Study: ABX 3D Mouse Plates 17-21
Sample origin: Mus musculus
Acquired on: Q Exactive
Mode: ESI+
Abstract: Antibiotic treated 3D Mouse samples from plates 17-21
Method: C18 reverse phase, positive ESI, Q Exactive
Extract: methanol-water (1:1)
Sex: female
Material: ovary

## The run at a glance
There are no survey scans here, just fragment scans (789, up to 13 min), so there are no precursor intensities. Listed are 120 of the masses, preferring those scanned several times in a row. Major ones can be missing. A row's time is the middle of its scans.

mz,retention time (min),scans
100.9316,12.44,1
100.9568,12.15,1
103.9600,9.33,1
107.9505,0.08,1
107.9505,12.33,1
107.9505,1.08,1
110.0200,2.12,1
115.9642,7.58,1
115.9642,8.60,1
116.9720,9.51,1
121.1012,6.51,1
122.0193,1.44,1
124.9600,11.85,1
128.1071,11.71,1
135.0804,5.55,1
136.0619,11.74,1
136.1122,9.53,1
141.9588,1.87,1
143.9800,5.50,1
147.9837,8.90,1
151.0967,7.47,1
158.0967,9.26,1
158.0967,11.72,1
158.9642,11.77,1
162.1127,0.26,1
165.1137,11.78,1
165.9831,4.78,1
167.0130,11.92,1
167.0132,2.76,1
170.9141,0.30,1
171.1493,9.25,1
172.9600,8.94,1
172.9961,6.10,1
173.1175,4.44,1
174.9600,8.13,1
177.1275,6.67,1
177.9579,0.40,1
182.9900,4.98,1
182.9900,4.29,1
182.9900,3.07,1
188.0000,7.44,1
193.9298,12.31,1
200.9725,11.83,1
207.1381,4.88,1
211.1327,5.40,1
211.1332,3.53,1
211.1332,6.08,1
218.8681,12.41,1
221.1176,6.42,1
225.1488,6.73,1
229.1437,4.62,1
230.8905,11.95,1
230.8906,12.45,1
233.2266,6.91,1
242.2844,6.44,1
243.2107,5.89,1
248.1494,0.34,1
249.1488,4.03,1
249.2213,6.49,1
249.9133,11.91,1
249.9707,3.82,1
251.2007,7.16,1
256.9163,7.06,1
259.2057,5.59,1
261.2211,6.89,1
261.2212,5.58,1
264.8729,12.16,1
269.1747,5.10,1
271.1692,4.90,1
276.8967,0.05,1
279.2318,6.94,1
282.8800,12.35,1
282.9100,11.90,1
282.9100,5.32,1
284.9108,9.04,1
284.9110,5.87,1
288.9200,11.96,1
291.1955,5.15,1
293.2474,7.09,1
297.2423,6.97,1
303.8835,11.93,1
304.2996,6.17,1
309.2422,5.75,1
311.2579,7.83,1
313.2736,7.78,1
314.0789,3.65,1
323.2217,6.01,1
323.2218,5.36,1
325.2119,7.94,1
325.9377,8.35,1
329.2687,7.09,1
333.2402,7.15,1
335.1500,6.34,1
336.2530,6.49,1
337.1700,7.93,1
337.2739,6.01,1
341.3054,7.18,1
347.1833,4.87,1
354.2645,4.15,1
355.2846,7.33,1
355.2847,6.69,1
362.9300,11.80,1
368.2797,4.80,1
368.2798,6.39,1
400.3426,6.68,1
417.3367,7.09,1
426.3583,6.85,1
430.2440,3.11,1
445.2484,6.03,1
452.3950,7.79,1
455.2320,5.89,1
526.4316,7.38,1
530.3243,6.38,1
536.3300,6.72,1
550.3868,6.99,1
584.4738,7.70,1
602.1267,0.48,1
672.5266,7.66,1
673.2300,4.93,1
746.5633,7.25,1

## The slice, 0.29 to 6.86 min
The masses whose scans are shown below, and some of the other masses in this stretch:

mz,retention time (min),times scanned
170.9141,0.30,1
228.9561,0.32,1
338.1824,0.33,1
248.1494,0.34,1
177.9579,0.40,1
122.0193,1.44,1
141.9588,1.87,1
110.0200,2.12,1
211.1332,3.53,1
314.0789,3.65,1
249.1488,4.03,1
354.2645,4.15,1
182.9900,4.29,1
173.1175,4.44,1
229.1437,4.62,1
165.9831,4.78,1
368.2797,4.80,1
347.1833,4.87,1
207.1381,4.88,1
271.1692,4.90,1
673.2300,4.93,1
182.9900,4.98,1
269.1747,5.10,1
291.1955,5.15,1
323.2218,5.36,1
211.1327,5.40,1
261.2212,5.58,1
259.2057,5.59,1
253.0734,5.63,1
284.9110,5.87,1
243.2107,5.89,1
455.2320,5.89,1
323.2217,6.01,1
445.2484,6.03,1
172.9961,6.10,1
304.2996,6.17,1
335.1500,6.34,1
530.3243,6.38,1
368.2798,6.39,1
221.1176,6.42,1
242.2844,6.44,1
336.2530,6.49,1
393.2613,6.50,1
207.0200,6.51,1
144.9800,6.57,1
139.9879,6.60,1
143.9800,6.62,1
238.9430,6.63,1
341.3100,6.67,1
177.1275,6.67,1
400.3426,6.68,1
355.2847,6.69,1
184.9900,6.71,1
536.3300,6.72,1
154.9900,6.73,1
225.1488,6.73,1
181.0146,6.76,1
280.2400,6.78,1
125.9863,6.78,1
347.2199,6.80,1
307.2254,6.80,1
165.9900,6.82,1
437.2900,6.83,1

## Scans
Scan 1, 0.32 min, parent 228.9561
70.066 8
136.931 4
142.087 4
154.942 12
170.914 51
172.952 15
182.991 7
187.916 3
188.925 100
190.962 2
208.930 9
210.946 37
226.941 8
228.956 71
Likely inorganic or metal-containing ion. (p = 0.80)

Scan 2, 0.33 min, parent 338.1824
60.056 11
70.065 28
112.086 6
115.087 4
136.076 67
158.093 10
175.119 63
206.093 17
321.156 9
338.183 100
[M+H]+ of C15H23N5O4; probably Kyotorphin, N=C(N)NCCCC(NC(=O)C(N)Cc1ccc(O)cc1)C(=O)O or a near isomer. (p = 0.81). Likely class: Carboxylic acids and derivatives.
Fragment ions: 70.065 C4H8N+; 112.086 C5H10N3+; 115.087 C5H11N2O+; 136.076 C8H10NO+; 158.093 C6H12N3O2+; 175.119 C6H15N4O2+; 206.093 C10H12N3O2+; 321.156 C15H21N4O4+ (NH3 lost); 338.183 precursor

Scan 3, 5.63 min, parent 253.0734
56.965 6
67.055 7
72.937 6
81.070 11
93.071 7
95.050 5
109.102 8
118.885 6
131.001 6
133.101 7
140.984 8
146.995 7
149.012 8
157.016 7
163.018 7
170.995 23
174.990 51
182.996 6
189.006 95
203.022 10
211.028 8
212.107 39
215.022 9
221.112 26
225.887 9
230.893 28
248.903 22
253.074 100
Tentative composition C16H10N2Na+. This ion alone may not settle the call. Some main peaks are unassigned, so the spectrum may be mixed.

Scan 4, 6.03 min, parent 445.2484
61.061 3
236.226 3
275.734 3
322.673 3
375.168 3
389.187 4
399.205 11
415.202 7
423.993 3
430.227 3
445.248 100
Tentative composition C28H33N2O3+.

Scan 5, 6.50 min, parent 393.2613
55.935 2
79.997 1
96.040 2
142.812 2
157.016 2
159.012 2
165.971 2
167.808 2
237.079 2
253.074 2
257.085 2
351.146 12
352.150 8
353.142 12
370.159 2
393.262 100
Tentative composition C21H38NaO5+. This ion alone may not settle the call.

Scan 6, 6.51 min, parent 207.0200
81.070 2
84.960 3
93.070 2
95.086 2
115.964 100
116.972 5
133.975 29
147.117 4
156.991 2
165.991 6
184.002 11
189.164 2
Likely inorganic or metal-containing ion. A better scan would help confirm this. (p = 0.78)

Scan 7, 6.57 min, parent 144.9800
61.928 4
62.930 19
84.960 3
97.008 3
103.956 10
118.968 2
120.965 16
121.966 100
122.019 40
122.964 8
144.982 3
Likely inorganic or metal-containing ion. (p = 0.80)

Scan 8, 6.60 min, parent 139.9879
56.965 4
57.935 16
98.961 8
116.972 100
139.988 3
Likely inorganic or metal-containing ion. A better scan would help confirm this. (p = 0.78)

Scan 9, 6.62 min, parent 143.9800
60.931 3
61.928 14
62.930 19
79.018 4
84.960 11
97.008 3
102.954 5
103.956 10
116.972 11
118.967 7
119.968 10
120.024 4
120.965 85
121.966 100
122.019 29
Likely inorganic or metal-containing ion. (p = 0.80)

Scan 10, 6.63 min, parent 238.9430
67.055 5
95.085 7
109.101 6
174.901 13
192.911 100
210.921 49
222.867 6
Likely inorganic or metal-containing ion. (p = 0.80)

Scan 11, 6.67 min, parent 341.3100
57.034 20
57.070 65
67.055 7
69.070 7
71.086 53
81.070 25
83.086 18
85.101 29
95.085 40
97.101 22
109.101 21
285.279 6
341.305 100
Small ions: 109.101 C8H13+, 97.101 C7H13+, 95.085 C7H11+, 85.101 C6H13+, 83.086 C6H11+, 81.070 C6H9+, 71.086 C5H11+, 69.070 C5H9+, 67.055 C5H7+, 57.070 C4H9+, 57.034 C3H5O+.

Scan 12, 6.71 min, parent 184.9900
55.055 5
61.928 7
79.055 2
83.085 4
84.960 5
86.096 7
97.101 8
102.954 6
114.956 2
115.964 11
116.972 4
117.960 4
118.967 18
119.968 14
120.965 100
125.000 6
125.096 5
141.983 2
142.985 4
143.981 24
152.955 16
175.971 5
Likely inorganic or metal-containing ion. (p = 0.80)

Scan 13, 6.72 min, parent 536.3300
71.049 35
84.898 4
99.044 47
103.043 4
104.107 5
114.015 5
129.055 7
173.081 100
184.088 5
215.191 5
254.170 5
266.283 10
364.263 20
Small ions: 173.081 C8H13O4+, 129.055 C6H9O3+, 99.044 C5H7O2+, 71.049 C4H7O+.

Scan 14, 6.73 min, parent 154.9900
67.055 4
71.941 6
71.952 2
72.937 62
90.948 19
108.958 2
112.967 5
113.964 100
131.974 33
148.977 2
Likely inorganic or metal-containing ion. (p = 0.80)

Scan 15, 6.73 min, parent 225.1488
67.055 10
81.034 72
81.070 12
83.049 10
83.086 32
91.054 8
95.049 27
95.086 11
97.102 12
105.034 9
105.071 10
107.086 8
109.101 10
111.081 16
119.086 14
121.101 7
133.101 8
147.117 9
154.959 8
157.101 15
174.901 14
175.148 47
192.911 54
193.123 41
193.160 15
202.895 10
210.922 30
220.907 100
Likely formula C13H20O3 ([M+H]+, ion C13H21O3+). (p = 0.96).
Fragment ions: 67.055 C5H7+; 81.034 C5H5O+; 81.070 C6H9+; 83.049 C5H7O+; 83.086 C6H11+; 91.054 C7H7+; 95.049 C6H7O+; 95.086 C7H11+; 97.102 C7H13+; 105.034 C7H5O+; 105.071 C8H9+; 107.086 C8H11+; 109.101 C8H13+; 111.081 C7H11O+; 119.086 C9H11+; 121.101 C9H13+; 133.101 C10H13+ (C3H8O3 lost); 147.117 C11H15+ (C2H6O3 lost); 157.101 C12H13+; 193.123 C12H17O2+ (CH4O lost)
Candidates for C13H20O3 [M+H]+, with the chance of each: methyl 8-(furan-2-yl)octanoate, COC(=O)CCCCCCCc1ccco1, p=43%; 1-(furan-2-yl)-6-methoxy-6-methylheptan-3-one, COC(C)(C)CCC(=O)CCc1ccco1, p=4%; something else, p=53%

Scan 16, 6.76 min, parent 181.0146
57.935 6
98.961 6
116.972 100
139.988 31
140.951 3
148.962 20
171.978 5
Likely inorganic or metal-containing ion. (p = 0.80)

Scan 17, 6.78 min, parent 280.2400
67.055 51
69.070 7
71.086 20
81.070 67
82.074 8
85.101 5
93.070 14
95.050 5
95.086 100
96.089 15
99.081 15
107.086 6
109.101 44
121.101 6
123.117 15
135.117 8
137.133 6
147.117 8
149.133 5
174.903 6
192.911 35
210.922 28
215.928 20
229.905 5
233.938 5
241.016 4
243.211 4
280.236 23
Tentative composition C16H35KN+. This ion alone may not settle the call.

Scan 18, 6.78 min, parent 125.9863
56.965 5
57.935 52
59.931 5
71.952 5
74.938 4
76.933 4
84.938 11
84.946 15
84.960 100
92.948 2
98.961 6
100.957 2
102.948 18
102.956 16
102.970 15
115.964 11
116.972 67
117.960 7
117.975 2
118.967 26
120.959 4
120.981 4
Likely inorganic or metal-containing ion. (p = 0.80)

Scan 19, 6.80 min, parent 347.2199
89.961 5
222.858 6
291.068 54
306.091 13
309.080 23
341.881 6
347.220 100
Ion formula C19H32NaO4+; adduct and structure open. A better scan would help confirm this.

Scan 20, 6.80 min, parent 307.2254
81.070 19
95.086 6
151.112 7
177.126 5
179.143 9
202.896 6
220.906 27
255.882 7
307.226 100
Small ions: 151.112 C10H15O+, 95.086 C7H11+, 81.070 C6H9+.

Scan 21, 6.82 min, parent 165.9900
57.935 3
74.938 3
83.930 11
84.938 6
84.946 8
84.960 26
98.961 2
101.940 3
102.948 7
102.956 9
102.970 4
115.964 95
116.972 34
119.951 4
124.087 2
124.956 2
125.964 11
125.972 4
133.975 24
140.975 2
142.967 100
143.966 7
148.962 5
Likely inorganic or metal-containing ion. (p = 0.80)

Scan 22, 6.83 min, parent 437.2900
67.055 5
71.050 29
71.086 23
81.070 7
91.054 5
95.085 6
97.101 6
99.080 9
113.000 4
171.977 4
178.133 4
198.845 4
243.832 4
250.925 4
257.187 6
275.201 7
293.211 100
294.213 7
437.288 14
Candidate ion formulas, none certain: C25H41O6+, score 0.84. If right, neutral C25H40O6, [M+H]+. If C25H41O6+: assigned ions: 293.211 C18H29O3+, 275.201 C18H27O2+, 99.080 C6H11O+, 97.101 C7H13+, 95.085 C7H11+, 91.054 C7H7+, 81.070 C6H9+, 71.086 C5H11+, 71.050 C4H7O+, 67.055 C5H7+.

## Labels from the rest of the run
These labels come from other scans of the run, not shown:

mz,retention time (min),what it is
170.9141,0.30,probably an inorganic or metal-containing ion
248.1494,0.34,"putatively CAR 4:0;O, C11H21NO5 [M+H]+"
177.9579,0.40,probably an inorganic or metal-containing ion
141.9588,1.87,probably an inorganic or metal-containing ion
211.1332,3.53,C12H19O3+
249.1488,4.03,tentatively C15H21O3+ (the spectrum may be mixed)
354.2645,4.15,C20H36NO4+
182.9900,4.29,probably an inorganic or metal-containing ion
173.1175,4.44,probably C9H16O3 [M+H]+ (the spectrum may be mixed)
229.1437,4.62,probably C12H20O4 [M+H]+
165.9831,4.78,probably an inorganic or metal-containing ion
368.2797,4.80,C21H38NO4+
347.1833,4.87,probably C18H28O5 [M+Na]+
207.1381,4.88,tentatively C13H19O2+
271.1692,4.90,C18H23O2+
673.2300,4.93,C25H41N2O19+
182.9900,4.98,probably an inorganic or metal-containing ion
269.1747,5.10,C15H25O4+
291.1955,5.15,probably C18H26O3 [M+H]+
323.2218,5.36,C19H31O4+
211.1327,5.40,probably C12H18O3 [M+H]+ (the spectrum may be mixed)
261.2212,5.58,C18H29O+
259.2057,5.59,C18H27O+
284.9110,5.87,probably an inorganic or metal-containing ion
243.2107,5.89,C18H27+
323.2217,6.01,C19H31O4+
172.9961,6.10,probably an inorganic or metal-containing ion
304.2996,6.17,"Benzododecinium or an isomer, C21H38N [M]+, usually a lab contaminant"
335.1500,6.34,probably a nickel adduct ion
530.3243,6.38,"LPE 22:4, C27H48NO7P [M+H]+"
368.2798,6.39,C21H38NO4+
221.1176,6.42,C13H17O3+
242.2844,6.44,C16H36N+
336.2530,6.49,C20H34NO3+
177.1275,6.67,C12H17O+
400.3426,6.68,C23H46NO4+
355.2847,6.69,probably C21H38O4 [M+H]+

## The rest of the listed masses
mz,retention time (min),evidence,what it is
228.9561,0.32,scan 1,probably an inorganic or metal-containing ion
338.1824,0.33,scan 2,"likely Kyotorphin or an isomer, C15H23N5O4 [M+H]+"
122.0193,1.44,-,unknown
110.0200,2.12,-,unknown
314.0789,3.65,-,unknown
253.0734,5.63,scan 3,tentatively C16H10N2Na+ (the spectrum may be mixed)
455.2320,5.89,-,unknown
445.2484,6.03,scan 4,tentatively C28H33N2O3+
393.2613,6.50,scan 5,tentatively C21H38NaO5+
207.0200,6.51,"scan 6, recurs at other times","probably an inorganic or metal-containing ion (perhaps background, or a peak's tail)"
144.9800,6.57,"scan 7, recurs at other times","probably an inorganic or metal-containing ion (perhaps background, or a peak's tail)"
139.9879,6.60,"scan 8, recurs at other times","probably an inorganic or metal-containing ion (perhaps background, or a peak's tail)"
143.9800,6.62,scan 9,probably an inorganic or metal-containing ion
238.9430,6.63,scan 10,probably an inorganic or metal-containing ion
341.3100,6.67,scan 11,unknown
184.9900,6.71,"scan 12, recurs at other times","probably an inorganic or metal-containing ion (perhaps background, or a peak's tail)"
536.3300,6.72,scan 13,unknown
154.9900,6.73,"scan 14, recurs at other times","probably an inorganic or metal-containing ion (perhaps background, or a peak's tail)"
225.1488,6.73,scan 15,probably C13H20O3 [M+H]+
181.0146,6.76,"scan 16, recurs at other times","probably an inorganic or metal-containing ion (perhaps background, or a peak's tail)"
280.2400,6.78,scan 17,tentatively C16H35KN+
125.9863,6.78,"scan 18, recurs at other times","probably an inorganic or metal-containing ion (perhaps background, or a peak's tail)"
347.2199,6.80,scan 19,probably C19H32NaO4+
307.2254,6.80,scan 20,unknown
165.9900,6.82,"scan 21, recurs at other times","probably an inorganic or metal-containing ion (perhaps background, or a peak's tail)"
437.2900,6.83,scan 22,unknown